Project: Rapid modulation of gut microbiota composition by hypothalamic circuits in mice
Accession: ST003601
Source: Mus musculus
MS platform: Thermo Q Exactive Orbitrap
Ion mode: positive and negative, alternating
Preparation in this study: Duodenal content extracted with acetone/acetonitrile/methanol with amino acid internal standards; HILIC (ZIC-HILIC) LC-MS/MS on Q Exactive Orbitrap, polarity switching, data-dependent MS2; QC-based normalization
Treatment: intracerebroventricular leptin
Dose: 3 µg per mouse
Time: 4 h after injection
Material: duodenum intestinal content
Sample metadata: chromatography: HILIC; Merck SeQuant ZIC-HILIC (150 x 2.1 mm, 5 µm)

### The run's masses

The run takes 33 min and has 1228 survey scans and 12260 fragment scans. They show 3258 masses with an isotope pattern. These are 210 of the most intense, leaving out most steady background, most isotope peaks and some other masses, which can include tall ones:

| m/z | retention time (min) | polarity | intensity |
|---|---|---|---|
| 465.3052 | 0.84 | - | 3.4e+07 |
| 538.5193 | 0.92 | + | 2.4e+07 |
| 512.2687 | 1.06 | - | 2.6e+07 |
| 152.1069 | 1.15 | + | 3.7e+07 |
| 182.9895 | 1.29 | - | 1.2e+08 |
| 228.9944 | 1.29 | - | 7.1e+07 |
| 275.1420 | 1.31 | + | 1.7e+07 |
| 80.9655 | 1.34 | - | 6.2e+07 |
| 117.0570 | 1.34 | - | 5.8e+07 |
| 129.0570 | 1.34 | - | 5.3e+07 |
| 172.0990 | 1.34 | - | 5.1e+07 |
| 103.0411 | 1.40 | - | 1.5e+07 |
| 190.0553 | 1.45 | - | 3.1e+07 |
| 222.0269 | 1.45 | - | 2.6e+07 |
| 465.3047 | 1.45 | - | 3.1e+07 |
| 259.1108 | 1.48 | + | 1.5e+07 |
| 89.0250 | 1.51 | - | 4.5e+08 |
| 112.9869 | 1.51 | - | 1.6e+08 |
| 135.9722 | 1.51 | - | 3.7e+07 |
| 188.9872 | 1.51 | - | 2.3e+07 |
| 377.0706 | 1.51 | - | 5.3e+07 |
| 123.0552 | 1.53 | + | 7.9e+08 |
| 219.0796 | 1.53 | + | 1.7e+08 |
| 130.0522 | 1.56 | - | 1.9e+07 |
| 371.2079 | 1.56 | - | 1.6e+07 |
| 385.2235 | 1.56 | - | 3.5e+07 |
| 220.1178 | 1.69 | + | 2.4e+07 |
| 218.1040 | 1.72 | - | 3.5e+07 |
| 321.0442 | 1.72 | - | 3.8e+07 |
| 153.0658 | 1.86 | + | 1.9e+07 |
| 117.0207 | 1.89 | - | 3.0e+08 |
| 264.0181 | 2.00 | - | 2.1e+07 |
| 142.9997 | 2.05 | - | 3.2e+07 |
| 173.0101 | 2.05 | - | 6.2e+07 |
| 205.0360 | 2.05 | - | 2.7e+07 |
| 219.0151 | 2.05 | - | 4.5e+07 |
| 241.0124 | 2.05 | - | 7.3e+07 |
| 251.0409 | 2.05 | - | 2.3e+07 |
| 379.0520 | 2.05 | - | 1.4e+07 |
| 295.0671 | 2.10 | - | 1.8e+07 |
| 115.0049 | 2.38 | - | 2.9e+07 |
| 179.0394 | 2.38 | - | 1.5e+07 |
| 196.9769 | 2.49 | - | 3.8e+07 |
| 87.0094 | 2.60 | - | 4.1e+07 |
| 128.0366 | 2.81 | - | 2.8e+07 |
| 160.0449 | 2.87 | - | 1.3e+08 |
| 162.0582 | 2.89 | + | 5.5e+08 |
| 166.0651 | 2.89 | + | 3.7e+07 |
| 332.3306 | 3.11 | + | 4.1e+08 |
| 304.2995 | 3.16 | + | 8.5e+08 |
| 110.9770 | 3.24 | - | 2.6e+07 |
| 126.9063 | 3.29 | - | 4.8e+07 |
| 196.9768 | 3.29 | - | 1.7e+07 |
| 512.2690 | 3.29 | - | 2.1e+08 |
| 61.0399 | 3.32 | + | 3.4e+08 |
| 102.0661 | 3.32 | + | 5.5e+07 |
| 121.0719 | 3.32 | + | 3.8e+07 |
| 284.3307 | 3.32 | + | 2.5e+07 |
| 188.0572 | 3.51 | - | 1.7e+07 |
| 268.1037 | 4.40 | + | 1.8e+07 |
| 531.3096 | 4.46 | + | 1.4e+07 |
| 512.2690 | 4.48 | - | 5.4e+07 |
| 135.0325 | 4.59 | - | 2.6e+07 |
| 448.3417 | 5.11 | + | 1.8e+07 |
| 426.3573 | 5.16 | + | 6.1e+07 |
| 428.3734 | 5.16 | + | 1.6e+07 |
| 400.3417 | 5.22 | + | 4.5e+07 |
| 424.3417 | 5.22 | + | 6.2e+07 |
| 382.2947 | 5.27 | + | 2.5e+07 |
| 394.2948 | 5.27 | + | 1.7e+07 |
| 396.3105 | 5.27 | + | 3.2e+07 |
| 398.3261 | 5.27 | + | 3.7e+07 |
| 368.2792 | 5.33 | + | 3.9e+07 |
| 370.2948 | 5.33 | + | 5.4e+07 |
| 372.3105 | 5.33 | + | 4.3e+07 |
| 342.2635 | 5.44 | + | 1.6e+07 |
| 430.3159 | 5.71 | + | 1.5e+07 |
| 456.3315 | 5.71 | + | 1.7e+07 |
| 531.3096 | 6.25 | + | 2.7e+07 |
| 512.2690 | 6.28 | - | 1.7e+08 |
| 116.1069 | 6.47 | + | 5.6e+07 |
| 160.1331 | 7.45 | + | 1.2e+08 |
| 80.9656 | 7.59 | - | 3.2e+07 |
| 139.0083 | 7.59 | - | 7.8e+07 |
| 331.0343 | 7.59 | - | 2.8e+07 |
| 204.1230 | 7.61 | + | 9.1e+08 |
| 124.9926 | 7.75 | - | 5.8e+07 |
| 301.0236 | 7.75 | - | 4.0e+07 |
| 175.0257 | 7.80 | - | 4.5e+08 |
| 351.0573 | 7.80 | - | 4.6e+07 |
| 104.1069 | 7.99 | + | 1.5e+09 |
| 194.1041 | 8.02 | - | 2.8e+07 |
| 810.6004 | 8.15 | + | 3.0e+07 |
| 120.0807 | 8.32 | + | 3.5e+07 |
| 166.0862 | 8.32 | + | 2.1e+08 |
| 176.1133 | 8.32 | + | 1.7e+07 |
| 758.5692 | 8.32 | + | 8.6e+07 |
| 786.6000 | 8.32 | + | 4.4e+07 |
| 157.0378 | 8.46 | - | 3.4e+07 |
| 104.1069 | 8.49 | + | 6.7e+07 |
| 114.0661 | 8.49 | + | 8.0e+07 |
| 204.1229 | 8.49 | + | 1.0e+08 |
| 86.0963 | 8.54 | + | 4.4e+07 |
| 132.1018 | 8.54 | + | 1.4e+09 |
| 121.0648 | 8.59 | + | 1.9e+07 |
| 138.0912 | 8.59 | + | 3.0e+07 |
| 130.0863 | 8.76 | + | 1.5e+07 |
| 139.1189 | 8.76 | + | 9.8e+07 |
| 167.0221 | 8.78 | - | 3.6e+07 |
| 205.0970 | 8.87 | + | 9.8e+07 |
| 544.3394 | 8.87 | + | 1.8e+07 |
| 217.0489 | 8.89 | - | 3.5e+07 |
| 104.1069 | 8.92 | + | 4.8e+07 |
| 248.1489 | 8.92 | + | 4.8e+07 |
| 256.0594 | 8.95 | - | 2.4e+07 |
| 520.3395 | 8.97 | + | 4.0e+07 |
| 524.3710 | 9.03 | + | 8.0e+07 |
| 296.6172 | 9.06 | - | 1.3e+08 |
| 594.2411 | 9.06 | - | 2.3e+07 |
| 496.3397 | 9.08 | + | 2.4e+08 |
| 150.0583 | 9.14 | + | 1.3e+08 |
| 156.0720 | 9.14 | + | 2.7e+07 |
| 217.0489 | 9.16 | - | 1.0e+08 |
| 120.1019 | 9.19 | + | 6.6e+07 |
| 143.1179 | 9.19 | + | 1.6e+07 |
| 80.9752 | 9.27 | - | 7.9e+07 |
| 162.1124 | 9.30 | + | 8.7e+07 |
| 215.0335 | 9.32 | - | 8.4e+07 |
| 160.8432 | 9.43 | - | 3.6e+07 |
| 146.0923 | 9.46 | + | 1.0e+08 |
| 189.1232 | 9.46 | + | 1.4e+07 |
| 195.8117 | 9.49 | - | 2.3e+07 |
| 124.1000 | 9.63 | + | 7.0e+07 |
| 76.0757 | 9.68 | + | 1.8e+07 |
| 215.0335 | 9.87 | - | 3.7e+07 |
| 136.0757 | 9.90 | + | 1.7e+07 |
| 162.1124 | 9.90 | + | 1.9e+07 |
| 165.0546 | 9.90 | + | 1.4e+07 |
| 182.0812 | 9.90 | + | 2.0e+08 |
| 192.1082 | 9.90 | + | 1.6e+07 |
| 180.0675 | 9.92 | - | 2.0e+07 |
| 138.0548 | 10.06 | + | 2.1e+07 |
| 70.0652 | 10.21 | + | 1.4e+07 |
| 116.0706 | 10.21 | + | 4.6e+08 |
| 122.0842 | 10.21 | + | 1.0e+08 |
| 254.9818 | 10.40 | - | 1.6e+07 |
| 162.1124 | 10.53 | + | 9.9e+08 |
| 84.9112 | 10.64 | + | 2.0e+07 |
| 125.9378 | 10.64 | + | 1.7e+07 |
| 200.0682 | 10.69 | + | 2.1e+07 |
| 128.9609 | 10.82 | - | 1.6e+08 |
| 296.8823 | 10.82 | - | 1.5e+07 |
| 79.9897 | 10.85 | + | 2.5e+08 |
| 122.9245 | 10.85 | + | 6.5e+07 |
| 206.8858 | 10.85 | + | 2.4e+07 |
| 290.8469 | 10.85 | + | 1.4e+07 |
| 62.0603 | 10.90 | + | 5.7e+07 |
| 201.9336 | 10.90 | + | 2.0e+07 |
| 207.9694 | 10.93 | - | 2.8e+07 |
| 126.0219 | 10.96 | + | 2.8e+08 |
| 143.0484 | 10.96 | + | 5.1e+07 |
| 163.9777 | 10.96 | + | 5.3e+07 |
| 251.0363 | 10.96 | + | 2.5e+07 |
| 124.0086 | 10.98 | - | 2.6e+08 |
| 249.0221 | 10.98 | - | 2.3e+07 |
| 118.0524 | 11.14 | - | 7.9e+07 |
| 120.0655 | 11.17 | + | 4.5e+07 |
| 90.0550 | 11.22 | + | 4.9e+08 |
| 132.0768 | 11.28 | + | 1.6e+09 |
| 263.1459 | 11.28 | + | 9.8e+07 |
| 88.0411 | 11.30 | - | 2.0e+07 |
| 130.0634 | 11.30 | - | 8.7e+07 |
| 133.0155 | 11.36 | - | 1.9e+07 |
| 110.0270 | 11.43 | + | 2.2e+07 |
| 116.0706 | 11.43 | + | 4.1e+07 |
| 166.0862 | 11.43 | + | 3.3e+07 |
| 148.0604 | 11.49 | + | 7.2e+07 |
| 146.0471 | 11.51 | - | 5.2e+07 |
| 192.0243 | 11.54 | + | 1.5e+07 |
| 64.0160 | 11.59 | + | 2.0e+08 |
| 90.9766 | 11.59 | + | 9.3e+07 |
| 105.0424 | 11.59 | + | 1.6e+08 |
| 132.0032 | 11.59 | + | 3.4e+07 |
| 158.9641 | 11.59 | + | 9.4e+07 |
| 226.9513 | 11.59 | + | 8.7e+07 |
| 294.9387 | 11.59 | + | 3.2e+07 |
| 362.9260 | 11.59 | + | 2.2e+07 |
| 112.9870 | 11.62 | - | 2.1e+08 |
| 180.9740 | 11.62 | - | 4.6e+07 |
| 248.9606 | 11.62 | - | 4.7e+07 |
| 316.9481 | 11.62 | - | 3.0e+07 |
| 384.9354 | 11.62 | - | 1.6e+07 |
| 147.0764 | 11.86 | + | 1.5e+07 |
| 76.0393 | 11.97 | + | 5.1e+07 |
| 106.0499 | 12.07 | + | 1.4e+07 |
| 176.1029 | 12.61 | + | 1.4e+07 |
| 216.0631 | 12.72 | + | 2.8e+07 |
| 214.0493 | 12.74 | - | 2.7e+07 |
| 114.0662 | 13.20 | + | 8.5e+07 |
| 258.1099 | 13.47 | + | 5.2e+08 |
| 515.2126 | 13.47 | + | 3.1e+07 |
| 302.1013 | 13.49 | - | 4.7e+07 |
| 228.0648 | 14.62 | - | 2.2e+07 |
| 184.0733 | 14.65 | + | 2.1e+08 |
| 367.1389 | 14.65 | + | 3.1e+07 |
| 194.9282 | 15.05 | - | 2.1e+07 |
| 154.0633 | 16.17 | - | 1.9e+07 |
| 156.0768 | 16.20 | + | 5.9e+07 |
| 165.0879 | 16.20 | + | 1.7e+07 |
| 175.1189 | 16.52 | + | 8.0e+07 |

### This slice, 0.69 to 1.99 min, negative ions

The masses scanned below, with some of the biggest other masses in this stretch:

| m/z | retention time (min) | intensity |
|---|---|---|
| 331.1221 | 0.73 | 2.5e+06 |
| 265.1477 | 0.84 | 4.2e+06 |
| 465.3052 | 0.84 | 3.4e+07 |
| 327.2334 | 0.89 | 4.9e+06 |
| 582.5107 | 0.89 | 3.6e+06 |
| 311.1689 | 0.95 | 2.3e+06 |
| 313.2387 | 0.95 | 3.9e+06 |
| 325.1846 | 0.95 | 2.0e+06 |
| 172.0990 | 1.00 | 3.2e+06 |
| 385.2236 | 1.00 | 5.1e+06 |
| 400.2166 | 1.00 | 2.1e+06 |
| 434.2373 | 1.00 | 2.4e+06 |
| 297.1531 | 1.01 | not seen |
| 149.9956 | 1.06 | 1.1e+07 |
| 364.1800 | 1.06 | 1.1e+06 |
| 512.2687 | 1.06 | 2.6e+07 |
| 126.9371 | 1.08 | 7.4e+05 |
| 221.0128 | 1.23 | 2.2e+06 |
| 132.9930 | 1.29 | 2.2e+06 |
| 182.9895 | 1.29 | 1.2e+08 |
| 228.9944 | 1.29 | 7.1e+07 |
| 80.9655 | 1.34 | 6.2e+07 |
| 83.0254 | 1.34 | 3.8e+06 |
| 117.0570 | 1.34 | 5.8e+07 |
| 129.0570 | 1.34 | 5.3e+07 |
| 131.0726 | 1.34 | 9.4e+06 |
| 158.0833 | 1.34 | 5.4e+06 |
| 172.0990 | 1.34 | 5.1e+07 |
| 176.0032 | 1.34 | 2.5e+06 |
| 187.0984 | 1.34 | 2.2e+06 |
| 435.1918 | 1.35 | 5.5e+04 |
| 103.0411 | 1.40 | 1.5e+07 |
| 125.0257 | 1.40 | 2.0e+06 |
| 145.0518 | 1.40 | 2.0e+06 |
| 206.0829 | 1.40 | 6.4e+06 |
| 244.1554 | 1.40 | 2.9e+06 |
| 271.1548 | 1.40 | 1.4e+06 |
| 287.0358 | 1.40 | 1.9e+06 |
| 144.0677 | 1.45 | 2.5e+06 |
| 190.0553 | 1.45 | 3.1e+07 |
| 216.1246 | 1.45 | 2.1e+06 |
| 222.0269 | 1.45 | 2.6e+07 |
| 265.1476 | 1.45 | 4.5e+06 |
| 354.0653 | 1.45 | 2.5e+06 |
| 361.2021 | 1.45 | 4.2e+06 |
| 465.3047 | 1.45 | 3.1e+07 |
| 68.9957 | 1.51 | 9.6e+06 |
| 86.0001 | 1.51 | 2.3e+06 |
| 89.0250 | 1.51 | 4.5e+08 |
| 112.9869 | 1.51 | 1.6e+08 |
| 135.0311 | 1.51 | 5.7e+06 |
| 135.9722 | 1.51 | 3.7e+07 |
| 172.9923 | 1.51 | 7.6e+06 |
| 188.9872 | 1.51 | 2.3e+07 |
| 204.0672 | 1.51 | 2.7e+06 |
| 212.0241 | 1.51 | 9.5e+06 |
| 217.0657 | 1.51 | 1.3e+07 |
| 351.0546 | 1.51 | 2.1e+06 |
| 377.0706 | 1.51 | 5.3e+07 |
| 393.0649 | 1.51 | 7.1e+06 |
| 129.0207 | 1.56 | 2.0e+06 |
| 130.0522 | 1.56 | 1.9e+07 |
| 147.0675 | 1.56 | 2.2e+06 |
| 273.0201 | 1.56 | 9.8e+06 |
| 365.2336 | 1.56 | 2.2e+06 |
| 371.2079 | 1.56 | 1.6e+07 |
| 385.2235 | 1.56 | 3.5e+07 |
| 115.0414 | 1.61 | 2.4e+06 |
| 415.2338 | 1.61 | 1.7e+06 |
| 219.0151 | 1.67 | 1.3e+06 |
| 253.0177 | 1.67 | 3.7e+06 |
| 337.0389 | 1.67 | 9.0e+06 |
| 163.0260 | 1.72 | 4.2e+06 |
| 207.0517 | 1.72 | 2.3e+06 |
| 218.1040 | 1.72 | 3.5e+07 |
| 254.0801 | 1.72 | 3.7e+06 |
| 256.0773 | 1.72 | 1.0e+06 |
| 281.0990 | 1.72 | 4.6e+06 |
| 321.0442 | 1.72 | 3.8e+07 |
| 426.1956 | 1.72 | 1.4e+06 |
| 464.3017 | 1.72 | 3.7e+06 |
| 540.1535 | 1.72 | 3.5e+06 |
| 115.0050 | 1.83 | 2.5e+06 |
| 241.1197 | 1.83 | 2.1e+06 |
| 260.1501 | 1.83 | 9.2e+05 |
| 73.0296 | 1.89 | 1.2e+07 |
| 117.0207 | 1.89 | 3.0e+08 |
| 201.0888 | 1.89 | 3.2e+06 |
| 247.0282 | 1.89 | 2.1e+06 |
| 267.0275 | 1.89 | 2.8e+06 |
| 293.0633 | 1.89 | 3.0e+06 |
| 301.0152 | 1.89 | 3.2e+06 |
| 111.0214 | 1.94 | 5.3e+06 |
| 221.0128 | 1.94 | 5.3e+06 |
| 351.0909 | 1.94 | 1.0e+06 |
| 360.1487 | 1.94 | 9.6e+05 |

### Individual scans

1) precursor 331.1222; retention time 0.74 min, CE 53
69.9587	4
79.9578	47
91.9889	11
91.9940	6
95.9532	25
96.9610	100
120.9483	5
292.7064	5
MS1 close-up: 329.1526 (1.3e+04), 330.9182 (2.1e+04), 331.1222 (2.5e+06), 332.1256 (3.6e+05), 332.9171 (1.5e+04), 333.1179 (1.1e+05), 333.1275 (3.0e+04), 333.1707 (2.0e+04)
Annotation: C15H23O6S-; most likely C15H24O6S as [M-H]-. No structure assigned.
Fragment ions:
96.9610 HO4S-

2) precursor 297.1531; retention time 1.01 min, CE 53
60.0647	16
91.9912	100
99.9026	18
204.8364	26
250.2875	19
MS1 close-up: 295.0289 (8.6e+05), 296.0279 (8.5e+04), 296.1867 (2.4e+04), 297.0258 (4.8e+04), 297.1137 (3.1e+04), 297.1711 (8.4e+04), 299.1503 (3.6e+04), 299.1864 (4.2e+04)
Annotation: C16H25O3S-; most likely C16H26O3S as [M-H]-. No structure assigned. Likely class: Benzene and substituted derivatives. A better scan would help confirm this.
Possible structures for C16H26O3S [M-H]- (probability):
4-decan-3-ylbenzenesulfonic acid, CCCCCCCC(CC)c1ccc(S(=O)(=O)O)cc1 0.23
4-decan-5-ylbenzenesulfonic acid, CCCCCC(CCCC)c1ccc(S(=O)(=O)O)cc1 0.12
C10-LAS, CCCCCCC(CCC)c1ccc(S(=O)(=O)O)cc1 0.09
4-decan-2-ylbenzenesulfonic acid, CCCCCCCCC(C)c1ccc(S(=O)(=O)O)cc1 0.08
not listed 0.48

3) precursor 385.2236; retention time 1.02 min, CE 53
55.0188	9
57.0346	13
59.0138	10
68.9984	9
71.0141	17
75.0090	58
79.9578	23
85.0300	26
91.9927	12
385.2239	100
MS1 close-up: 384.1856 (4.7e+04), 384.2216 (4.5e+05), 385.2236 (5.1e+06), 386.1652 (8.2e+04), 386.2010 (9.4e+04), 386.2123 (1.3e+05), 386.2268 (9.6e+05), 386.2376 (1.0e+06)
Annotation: Ion formula probably C20H33O7-.
Fragment ions:
55.0188 C3H3O-
57.0346 C3H5O-
59.0138 C2H3O2-
68.9984 C3HO2-
71.0141 C3H3O2-
75.0090 C2H3O3-
85.0300 C4H5O2-
385.2239 C20H33O7- (precursor)

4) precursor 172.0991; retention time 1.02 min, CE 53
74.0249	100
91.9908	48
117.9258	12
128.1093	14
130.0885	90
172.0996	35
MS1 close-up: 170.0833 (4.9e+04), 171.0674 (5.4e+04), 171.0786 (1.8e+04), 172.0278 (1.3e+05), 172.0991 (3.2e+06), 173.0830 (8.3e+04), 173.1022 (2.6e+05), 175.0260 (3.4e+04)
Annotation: Neutral losses: C2H2O to 130.0885, CO2 to 128.1093. By mass alone: 74.0249 C2H4NO2-. Commonly read as 74.0249 (glycinate), though other structures fit.

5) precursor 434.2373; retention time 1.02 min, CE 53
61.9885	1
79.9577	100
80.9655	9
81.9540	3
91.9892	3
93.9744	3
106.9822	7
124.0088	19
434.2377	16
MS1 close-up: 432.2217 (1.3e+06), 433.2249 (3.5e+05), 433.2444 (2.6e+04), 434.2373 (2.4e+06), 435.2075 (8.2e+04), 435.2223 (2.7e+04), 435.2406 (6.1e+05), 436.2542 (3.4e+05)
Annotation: A weak lead: FA 22:6 amide of taurine, C24H37NO4S, [M-H]-.
Fragment ions:
80.9655 HO3S-
434.2377 C24H36NO4S- (precursor)

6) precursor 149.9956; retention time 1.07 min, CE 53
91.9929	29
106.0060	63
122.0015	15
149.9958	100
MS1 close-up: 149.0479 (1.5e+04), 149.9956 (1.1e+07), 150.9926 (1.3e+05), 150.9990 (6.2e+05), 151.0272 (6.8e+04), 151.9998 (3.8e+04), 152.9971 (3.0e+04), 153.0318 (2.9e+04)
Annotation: Ion formula probably C3H5NO4P-.
Fragment ions:
122.0015 C2H5NO3P-
149.9958 C3H5NO4P- (precursor)

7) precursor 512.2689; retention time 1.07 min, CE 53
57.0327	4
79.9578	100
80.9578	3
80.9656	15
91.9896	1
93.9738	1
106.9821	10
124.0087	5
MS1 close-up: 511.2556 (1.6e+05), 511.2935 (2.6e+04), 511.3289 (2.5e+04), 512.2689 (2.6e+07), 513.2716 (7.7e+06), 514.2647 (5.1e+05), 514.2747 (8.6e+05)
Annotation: C26H42NO7S-; most likely C26H43NO7S as [M-H]-. No structure assigned. Likely class: Steroids and steroid derivatives.
Possible structures for C26H43NO7S [M-H]- (probability):
CC(C=CC(=O)NCCS(=O)(=O)O)C1CCC2C3C(O)C(O)C4CC(O)CCC4(C)C3CCC12C 0.09
CC(CCC(=O)NCCS(=O)(=O)O)C1CCC2C3C(O)C=C4CC(O)CCC4(C)C3CC(O)C12C (in silico) 0.04
not listed 0.87
Fragment ions:
80.9656 HO3S-

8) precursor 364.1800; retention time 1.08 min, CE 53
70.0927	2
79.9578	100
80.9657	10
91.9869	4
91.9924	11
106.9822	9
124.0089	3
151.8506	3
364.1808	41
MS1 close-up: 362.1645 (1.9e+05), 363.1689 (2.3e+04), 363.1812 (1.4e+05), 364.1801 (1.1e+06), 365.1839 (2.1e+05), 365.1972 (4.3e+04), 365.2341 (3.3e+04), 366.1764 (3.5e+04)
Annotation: Formula candidates: C16H30NO6S-, score 0.35.

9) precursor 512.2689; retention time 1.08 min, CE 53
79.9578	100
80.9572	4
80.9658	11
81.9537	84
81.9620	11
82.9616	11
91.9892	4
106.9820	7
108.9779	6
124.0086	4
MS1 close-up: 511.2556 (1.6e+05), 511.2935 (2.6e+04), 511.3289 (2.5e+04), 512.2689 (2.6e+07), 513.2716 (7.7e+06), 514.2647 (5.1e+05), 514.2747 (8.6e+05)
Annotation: C26H42NO7S-; most likely C26H43NO7S as [M-H]-. No structure assigned. Likely class: Steroids and steroid derivatives.
Possible structures for C26H43NO7S [M-H]- (probability):
CC(C=CC(=O)NCCS(=O)(=O)O)C1CCC2C3C(O)C(O)C4CC(O)CCC4(C)C3CCC12C 0.15
CC(CCC(=O)NCCS(=O)(=O)O)C1CCC2C3C(O)C=C4CC(O)CCC4(C)C3CC(O)C12C (in silico) 0.03
not listed 0.82
Fragment ions:
80.9658 HO3S-

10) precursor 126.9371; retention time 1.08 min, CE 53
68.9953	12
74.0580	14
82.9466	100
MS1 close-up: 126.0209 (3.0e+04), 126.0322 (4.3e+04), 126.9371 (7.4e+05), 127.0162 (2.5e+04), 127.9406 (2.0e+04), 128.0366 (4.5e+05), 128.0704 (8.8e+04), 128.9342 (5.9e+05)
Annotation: Reads as inorganic or metal-containing ion. A better scan would help confirm this.

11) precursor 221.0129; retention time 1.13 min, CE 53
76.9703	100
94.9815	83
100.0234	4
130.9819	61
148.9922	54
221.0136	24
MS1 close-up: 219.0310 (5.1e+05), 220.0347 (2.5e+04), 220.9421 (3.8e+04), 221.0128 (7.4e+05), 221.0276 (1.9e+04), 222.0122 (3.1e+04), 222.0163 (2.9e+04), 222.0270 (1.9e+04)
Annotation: Reads as inorganic or metal-containing ion.

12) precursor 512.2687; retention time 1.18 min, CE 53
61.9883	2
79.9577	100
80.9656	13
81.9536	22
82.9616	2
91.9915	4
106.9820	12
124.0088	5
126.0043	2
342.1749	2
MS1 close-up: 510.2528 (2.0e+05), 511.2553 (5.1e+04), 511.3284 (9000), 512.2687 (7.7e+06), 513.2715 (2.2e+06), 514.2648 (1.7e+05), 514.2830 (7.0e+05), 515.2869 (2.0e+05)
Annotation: C26H42NO7S-; most likely C26H43NO7S as [M-H]-. No structure assigned. Likely class: Steroids and steroid derivatives.
Possible structures for C26H43NO7S [M-H]- (probability):
CC(C=CC(=O)NCCS(=O)(=O)O)C1CCC2C3C(O)C(O)C4CC(O)CCC4(C)C3CCC12C 0.15
CC(CCC(=O)NCCS(=O)(=O)O)C1CCC2C3C(O)C=C4CC(O)CCC4(C)C3CC(O)C12C (in silico) 0.03
not listed 0.82
Fragment ions:
80.9656 HO3S-

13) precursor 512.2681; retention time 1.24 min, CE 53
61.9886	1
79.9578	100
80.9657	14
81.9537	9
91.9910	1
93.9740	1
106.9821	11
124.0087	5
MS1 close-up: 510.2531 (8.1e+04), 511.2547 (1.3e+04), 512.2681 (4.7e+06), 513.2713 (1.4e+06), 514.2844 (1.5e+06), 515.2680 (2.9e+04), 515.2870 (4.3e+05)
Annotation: C26H42NO7S-; most likely C26H43NO7S as [M-H]-. No structure assigned. Likely class: Steroids and steroid derivatives.
Possible structures for C26H43NO7S [M-H]- (probability):
CC(C=CC(=O)NCCS(=O)(=O)O)C1CCC2C3C(O)C(O)C4CC(O)CCC4(C)C3CCC12C 0.09
CC(CCC(=O)NCCS(=O)(=O)O)C1CCC2C3C(O)C=C4CC(O)CCC4(C)C3CC(O)C12C (in silico) 0.04
not listed 0.87
Fragment ions:
80.9657 HO3S-

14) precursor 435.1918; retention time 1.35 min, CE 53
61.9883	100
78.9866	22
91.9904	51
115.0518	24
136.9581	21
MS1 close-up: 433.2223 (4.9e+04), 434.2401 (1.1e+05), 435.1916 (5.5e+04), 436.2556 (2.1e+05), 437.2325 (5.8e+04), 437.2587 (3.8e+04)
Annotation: By mass alone: 115.0518 C4H7N2O2-. Formula candidates: C25H27N2O5-, score 0.17.

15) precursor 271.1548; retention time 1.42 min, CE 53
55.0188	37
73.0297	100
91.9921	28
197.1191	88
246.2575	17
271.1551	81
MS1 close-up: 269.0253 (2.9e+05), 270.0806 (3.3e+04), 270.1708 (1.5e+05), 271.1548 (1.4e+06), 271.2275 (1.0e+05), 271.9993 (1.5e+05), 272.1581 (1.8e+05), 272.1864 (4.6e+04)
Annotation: Ion formula probably C14H23O5-.
Fragment ions:
55.0188 C3H3O-
73.0297 C3H5O2-
197.1191 C11H17O3-
271.1551 C14H23O5- (precursor)

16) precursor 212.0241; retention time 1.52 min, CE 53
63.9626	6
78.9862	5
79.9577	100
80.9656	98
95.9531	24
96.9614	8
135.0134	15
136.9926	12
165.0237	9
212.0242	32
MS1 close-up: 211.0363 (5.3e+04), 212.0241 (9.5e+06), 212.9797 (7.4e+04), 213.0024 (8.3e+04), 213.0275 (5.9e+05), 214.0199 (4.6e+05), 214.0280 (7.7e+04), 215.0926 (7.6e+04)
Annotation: Reads as inorganic or metal-containing ion.

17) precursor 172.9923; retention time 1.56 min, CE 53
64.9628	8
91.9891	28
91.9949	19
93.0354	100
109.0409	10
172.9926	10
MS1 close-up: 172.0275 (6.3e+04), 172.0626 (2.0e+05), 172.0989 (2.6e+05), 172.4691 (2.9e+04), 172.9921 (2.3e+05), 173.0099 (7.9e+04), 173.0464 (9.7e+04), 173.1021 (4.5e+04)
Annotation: Neutral losses: SO3 to 93.0354.

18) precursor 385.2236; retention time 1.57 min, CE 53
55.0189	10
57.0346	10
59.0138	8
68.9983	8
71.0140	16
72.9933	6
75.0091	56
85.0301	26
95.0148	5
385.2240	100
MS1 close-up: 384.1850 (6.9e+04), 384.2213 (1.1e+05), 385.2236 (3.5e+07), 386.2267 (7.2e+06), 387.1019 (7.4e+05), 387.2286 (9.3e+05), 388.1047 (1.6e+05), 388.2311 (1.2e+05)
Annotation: Ion formula probably C20H33O7-.
Fragment ions:
55.0189 C3H3O-
57.0346 C3H5O-
59.0138 C2H3O2-
68.9983 C3HO2-
71.0140 C3H3O2-
72.9933 C2HO3-
75.0091 C2H3O3-
85.0301 C4H5O2-
95.0148 C5H3O2-
385.2240 C20H33O7- (precursor)

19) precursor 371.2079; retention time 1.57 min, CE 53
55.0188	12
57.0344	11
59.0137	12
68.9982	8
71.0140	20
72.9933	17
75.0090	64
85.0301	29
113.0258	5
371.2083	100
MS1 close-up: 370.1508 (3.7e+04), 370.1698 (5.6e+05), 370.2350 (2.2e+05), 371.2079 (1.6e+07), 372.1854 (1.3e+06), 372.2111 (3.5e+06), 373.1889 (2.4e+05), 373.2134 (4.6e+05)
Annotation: Ion formula probably C19H31O7-.
Fragment ions:
55.0188 C3H3O-
57.0344 C3H5O-
59.0137 C2H3O2-
68.9982 C3HO2-
71.0140 C3H3O2-
72.9933 C2HO3-
75.0090 C2H3O3-
85.0301 C4H5O2-
371.2083 C19H31O7- (precursor)

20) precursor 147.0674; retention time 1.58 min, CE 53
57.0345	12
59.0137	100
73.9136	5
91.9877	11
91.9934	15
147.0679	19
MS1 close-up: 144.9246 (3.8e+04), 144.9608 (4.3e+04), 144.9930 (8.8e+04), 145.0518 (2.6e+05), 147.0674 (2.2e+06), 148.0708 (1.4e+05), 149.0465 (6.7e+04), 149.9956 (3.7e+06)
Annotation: By mass alone: 59.0137 C2H3O2-, 57.0345 C3H5O-.

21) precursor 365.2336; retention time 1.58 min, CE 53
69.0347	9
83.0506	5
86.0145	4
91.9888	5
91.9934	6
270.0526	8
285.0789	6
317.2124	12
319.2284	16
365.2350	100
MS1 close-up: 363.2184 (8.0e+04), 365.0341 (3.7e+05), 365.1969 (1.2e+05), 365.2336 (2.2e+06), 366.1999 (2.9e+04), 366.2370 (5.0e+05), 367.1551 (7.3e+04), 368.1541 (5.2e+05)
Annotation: Ion formula probably C21H33O5-.
Fragment ions:
69.0347 C4H5O-
83.0506 C5H7O-
317.2124 C20H29O3-
319.2284 C20H31O3-
365.2350 C21H33O5- (precursor)

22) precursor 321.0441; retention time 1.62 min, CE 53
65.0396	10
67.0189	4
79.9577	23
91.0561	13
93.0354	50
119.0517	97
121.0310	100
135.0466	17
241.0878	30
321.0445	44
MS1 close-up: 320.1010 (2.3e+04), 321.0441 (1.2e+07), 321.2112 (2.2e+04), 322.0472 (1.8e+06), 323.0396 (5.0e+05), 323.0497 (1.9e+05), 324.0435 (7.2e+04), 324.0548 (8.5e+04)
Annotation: Ion formula C15H13O6S-; adduct and structure open.

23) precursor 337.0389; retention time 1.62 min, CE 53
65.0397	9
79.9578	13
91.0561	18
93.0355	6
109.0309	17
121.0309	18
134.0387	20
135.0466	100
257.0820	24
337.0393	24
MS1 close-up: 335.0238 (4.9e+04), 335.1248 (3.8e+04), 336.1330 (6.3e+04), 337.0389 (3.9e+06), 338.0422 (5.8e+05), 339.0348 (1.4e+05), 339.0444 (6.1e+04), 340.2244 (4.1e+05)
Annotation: C15H13O7S-; most likely C15H14O7S as [M-H]-. No structure assigned.

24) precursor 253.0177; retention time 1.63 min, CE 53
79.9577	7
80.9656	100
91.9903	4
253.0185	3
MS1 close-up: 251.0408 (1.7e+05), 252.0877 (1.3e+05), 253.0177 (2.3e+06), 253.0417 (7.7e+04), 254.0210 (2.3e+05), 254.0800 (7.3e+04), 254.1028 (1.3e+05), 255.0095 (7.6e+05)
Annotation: Tentatively menadione sulfonic acid, CC1(S(=O)(=O)O)CC(=O)c2ccccc2C1=O (C11H10O5S, [M-H]-). Likely class: Naphthalenes.
Possible structures for C11H10O5S [M-H]- (probability):
menadione sulfonic acid, CC1(S(=O)(=O)O)CC(=O)c2ccccc2C1=O 0.67
(2-methyl-1,4-dioxo-3H-naphthalen-2-yl) hydrogen sulfite, CC1(OS(=O)O)CC(=O)c2ccccc2C1=O 0.03
not listed 0.30
Fragment ions:
80.9656 HO3S-
253.0185 C11H9O5S- (precursor)

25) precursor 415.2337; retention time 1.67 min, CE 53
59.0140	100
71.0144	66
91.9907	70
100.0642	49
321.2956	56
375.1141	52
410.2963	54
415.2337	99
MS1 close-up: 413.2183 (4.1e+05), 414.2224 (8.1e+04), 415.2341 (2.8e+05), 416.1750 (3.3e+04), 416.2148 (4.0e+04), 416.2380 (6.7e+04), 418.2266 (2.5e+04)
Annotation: Ion formula probably C21H35O8-. A better scan would help confirm this.
Fragment ions:
59.0140 C2H3O2-
71.0144 C3H3O2-
415.2337 C21H35O8- (precursor)

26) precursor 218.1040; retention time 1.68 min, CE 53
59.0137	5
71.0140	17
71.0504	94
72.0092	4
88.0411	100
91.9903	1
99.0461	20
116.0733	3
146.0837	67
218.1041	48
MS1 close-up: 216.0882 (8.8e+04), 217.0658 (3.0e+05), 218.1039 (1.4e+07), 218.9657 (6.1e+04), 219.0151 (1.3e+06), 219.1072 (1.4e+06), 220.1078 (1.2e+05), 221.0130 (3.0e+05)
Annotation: Level 2: pantothenic acid | C9H17NO5 | [M-H]- | CC(C)(CO)C(O)C(=O)NCCC(=O)O No standard was run, so an isomer is possible. (Organooxygen compounds).
Fragment ions:
59.0137 C2H3O2- acetate or sugar cross-ring ion
71.0140 C3H3O2-
71.0504 C4H7O- (*C(C)(C)CO)
72.0092 C2H2NO2-
88.0411 C3H6NO2-
99.0461 C5H7O2-
218.1041 C9H16NO5- (precursor)

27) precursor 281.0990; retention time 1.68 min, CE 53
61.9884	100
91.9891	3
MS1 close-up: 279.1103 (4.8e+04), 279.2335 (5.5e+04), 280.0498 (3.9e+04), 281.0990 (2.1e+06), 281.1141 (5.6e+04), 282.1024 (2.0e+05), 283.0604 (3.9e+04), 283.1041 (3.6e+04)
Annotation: Comes out with scan 26, and together they fit one molecule, C9H17NO5, as [M-H]- there and [M+NO3]- here. So this ion is probably C9H17N2O8-.

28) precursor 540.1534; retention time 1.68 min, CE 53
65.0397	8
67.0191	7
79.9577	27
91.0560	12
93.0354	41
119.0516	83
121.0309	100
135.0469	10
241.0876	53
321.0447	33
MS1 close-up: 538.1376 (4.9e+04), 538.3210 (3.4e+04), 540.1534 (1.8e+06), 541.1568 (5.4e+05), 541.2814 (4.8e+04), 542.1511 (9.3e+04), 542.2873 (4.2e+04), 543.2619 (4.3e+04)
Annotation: By mass alone: 67.0191 C4H3O-, 65.0397 C5H5-.

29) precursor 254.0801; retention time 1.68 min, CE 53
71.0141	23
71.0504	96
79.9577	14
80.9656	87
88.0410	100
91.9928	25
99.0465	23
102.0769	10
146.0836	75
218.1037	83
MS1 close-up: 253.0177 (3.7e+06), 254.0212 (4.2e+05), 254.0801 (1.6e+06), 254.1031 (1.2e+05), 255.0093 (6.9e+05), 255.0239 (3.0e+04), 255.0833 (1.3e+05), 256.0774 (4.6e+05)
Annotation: Appears at about the same time as scan 26, and together they fit one molecule, C9H17NO5, as [M-H]- there and [M+Cl]- here. Likely pantothenic acid, CC(C)(CO)C(O)C(=O)NCCC(=O)O (C9H17NO5, [M+Cl]-). Likely class: Organooxygen compounds.
Possible structures for C9H17NO5 [M+Cl]- (probability):
pantothenic acid, CC(C)(CO)C(O)C(=O)NCCC(=O)O 0.86
not listed 0.14
Fragment ions:
71.0141 C3H3O2-
71.0504 C4H7O- (*C(C)(C)CO)
88.0410 C3H6NO2-
218.1037 C9H16NO5-

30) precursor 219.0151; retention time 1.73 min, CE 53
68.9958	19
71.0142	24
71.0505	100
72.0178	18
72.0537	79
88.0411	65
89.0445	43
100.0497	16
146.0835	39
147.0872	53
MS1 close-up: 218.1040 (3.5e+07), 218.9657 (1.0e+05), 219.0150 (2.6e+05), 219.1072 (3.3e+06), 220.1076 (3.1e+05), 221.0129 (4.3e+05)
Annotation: By mass alone: 71.0142 C3H3O2-. The spectrum may be mixed.

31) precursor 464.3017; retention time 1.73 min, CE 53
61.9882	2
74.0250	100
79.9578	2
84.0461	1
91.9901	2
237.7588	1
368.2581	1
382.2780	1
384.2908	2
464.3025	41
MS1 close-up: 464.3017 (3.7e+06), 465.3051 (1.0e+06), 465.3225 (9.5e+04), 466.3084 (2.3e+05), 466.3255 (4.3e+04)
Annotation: C26H42NO6-; most likely C26H43NO6 as [M-H]-. No structure assigned. Likely class: Steroids and steroid derivatives.
Possible structures for C26H43NO6 [M-H]- (probability):
glycohyocholic acid, CC(CCC(=O)NCC(=O)O)C1CCC2C3C(O)C(O)C4CC(O)CCC4(C)C3CCC12C 0.12
glycocholic acid, CC(CCC(=O)NCC(=O)O)C1CCC2C3C(O)CC4CC(O)CCC4(C)C3CC(O)C12C 0.07
CC(CCC(=O)NCC(=O)O)C1CCC2C3CC(O)C4CC(O)CCC4(C)C3CC(O)C12C 0.06
CC(CCC(=O)NCC(=O)O)C1CCC2C3(O)CCC4CC(O)CCC4(C)C3CC(O)C12C 0.05
not listed 0.70
Fragment ions:
74.0250 C2H4NO2-
464.3025 C26H42NO6- (precursor)

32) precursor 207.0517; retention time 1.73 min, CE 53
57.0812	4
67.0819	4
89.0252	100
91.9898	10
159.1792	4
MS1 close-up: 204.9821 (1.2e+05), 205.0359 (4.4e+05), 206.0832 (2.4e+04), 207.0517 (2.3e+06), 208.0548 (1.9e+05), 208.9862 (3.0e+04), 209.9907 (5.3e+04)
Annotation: C7H11O7-; most likely C7H12O7 as [M-H]-. No structure assigned. A better scan would help confirm this.
Fragment ions:
89.0252 C3H5O3-

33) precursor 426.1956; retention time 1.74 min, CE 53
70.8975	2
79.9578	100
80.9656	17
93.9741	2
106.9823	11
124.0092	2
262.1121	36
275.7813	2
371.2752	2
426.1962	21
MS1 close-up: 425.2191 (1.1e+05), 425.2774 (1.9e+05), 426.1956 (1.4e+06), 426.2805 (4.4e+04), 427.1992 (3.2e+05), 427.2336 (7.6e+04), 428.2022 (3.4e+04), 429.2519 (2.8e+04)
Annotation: Formula candidates: C21H32NO6S-, score 0.74. Top candidate: [M-H]- of C21H33NO6S. Under C21H32NO6S-: peaks explained: 262.1121 C11H20NO4S-, 80.9656 HO3S-.

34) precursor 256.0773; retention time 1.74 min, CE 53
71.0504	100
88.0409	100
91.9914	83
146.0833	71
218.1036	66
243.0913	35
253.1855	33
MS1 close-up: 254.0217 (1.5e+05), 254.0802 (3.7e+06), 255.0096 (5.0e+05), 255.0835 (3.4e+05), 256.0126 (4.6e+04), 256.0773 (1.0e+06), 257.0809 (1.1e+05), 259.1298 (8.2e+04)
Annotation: Tentatively pantothenic acid, CC(C)(CO)C(O)C(=O)NCCC(=O)O (C9H17NO5, [M+Cl]-). The selected precursor is its M+2 isotope peak.

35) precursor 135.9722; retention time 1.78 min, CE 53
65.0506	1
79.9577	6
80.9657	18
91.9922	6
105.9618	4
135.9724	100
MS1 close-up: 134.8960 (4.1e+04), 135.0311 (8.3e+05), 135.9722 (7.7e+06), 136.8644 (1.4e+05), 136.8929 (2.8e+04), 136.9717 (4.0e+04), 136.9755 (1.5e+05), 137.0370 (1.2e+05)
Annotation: Reads as inorganic or metal-containing ion. A better scan would help confirm this.

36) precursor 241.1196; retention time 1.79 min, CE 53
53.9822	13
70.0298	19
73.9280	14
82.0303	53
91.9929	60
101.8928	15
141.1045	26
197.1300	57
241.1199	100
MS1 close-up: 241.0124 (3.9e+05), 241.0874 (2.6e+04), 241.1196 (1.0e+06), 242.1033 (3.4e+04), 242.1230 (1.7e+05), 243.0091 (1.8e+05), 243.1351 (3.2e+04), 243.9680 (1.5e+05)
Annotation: C11H17N2O4-; most likely C11H18N2O4 as [M-H]-. No structure assigned. A better scan would help confirm this.
Possible structures for C11H18N2O4 [M-H]- (probability):
Pyroglutamylleucine, CC(C)CC(NC(=O)C1CCC(=O)N1)C(=O)O 0.17
PyroglutamylIsoleucine, CCC(C)C(NC(=O)C1CCC(=O)N1)C(=O)O 0.04
not listed 0.79
Fragment ions:
70.0298 C3H4NO-
82.0303 C4H4NO-
197.1300 C10H17N2O2-
241.1199 C11H17N2O4- (precursor)

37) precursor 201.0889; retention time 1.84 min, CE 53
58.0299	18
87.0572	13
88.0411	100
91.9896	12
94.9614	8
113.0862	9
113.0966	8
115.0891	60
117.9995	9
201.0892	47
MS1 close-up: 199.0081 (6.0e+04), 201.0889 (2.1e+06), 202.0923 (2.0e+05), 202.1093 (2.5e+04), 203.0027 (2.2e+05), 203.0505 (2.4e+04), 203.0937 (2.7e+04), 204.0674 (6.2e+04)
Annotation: Likely 2-[[(2S)-2-acetamidopropanoyl]amino]propanoic acid, CC(=O)NC(C)C(=O)NC(C)C(=O)O or a close isomer (C8H14N2O4, [M-H]-). Likely class: Carboxylic acids and derivatives.
Fragment ions:
58.0299 C2H4NO-
87.0572 C3H7N2O-
88.0411 C3H6NO2-
113.0966 C7H13O-
201.0892 C8H13N2O4- (precursor)

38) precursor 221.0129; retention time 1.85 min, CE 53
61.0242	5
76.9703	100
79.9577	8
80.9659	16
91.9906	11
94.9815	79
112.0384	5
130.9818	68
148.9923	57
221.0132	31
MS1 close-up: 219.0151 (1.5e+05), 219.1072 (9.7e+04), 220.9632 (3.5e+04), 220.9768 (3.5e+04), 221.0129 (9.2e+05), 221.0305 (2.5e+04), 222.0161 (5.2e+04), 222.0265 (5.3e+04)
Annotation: Reads as inorganic or metal-containing ion.

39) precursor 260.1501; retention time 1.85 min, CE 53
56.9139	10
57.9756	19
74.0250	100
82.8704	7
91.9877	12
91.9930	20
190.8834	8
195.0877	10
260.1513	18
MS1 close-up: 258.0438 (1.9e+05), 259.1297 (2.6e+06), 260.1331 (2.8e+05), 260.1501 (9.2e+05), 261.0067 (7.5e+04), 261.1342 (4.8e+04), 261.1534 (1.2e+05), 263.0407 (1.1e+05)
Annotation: By mass alone: 74.0250 C2H4NO2-. Commonly read as 74.0250 (glycinate), though other structures fit. Formula candidates: C12H22NO5-, score 0.50. Top candidate: [M-H]- of C12H23NO5.

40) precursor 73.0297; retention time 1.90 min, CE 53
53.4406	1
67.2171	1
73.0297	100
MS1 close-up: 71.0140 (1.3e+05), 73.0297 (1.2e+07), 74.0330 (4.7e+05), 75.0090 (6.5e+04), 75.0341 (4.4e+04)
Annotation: Ion formula probably C3H5O2-. A better scan would help confirm this.

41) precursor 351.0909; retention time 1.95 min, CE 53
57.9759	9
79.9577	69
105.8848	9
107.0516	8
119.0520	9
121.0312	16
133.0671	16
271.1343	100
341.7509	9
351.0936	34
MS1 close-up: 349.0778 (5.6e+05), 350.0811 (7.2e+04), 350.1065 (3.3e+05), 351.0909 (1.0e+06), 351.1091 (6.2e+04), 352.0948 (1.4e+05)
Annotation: Neutral losses: SO3 to 271.1343. Formula candidates: C17H19O6S-, score 0.12.

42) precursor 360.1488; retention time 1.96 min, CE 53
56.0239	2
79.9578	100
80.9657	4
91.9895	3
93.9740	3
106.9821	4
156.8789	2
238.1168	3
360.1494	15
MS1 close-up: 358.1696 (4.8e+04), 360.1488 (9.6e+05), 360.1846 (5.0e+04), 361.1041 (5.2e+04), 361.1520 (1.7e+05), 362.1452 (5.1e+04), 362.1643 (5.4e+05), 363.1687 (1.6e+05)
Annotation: Formula candidates: C16H26NO6S-, score 0.62. Top candidate: [M-H]- of C16H27NO6S.

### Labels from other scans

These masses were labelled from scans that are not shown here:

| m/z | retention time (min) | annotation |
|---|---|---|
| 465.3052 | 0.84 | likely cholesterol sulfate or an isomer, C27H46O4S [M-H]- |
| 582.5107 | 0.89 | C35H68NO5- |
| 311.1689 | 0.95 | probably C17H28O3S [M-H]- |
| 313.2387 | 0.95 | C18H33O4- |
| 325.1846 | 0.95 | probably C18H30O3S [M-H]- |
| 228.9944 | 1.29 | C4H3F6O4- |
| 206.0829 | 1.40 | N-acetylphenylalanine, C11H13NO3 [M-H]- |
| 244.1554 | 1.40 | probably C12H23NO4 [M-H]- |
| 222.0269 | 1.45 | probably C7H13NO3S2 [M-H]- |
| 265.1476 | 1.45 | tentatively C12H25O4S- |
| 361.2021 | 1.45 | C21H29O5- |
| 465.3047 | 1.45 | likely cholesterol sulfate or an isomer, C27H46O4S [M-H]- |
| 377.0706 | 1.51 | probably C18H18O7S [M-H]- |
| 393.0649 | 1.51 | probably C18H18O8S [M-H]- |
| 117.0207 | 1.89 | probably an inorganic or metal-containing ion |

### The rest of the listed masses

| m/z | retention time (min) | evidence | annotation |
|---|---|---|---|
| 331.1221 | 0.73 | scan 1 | probably C15H24O6S [M-H]- |
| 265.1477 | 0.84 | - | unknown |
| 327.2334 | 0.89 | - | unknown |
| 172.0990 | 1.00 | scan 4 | unknown |
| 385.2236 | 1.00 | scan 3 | tentatively C20H33O7- |
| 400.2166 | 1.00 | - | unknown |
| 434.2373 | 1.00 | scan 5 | tentatively FA 22:6 amide of taurine, C24H37NO4S [M-H]- |
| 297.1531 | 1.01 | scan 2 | probably C16H26O3S [M-H]- (not in the survey scan, so doubtful) |
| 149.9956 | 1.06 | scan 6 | tentatively C3H5NO4P- |
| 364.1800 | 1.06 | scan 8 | unknown |
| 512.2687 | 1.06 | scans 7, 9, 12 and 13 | probably C26H43NO7S [M-H]- |
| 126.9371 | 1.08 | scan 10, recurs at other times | probably an inorganic or metal-containing ion (perhaps background, or a peak's tail) |
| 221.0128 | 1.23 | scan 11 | probably an inorganic or metal-containing ion |
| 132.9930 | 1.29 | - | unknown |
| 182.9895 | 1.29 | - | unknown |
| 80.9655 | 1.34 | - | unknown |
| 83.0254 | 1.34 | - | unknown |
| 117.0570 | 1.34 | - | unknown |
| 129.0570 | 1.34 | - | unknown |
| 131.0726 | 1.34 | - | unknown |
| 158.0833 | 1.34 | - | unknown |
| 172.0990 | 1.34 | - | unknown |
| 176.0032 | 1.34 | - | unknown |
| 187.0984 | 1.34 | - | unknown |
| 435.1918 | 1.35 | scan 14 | unknown |
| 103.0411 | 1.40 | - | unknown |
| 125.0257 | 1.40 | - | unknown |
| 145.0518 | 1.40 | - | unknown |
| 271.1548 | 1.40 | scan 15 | tentatively C14H23O5- |
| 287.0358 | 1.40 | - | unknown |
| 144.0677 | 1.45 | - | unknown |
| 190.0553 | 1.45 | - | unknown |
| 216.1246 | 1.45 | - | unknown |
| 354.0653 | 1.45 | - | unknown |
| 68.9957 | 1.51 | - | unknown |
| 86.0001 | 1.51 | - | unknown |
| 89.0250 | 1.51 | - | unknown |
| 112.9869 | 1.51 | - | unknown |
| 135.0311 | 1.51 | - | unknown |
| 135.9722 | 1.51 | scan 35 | probably an inorganic or metal-containing ion |
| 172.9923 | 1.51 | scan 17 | unknown |
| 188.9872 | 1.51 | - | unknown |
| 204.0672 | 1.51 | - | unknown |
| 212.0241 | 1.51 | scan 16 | probably an inorganic or metal-containing ion |
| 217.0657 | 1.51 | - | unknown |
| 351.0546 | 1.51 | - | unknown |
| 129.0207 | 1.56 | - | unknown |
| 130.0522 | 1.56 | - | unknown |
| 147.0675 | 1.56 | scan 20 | unknown |
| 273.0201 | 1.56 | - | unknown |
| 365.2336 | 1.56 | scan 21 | tentatively C21H33O5- |
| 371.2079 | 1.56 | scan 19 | tentatively C19H31O7- |
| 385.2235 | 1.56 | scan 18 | tentatively C20H33O7- |
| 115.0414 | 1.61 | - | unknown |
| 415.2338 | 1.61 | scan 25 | tentatively C21H35O8- |
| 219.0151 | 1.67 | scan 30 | unknown |
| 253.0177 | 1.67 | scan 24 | tentatively menadione sulfonic acid, C11H10O5S [M-H]- |
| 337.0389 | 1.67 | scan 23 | probably C15H14O7S [M-H]- |
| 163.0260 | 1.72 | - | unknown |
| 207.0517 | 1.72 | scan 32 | probably C7H12O7 [M-H]- |
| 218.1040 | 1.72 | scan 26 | putatively pantothenic acid, C9H17NO5 [M-H]- |
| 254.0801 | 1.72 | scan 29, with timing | probably [M+Cl]- of the molecule that gives 218.1040 (putatively pantothenic acid) |
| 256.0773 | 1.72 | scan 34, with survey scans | probably an isotope peak of 254.0801 |
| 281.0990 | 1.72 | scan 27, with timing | probably [M+NO3]- of the molecule that gives 218.1040 (putatively pantothenic acid) |
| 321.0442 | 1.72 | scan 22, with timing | probably C15H13O6S-, though it may just be [M+CF3COO]- of the molecule that gives 207.0517 (C7H12O7) |
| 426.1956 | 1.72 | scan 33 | unknown |
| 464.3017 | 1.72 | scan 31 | probably C26H43NO6 [M-H]- |
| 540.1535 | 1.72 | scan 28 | unknown |
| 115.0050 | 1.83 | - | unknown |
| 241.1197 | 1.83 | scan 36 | probably C11H18N2O4 [M-H]- |
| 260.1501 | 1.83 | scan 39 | unknown |
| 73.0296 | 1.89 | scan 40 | tentatively C3H5O2- |
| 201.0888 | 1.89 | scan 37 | likely 2-[[(2S)-2-acetamidopropanoyl]amino]propanoic acid or an isomer, C8H14N2O4 [M-H]- |
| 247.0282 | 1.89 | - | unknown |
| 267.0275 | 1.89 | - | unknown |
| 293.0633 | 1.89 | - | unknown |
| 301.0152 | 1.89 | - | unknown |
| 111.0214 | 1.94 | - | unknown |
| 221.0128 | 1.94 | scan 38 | probably an inorganic or metal-containing ion |
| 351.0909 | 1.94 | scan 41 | unknown |
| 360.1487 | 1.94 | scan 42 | unknown |

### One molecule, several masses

- At 1.72 min, 3 masses probably come from one molecule, putatively pantothenic acid (C9H17NO5): 218.1040 [M-H]-, 254.0801 [M+Cl]- and 281.0990 [M+NO3]-.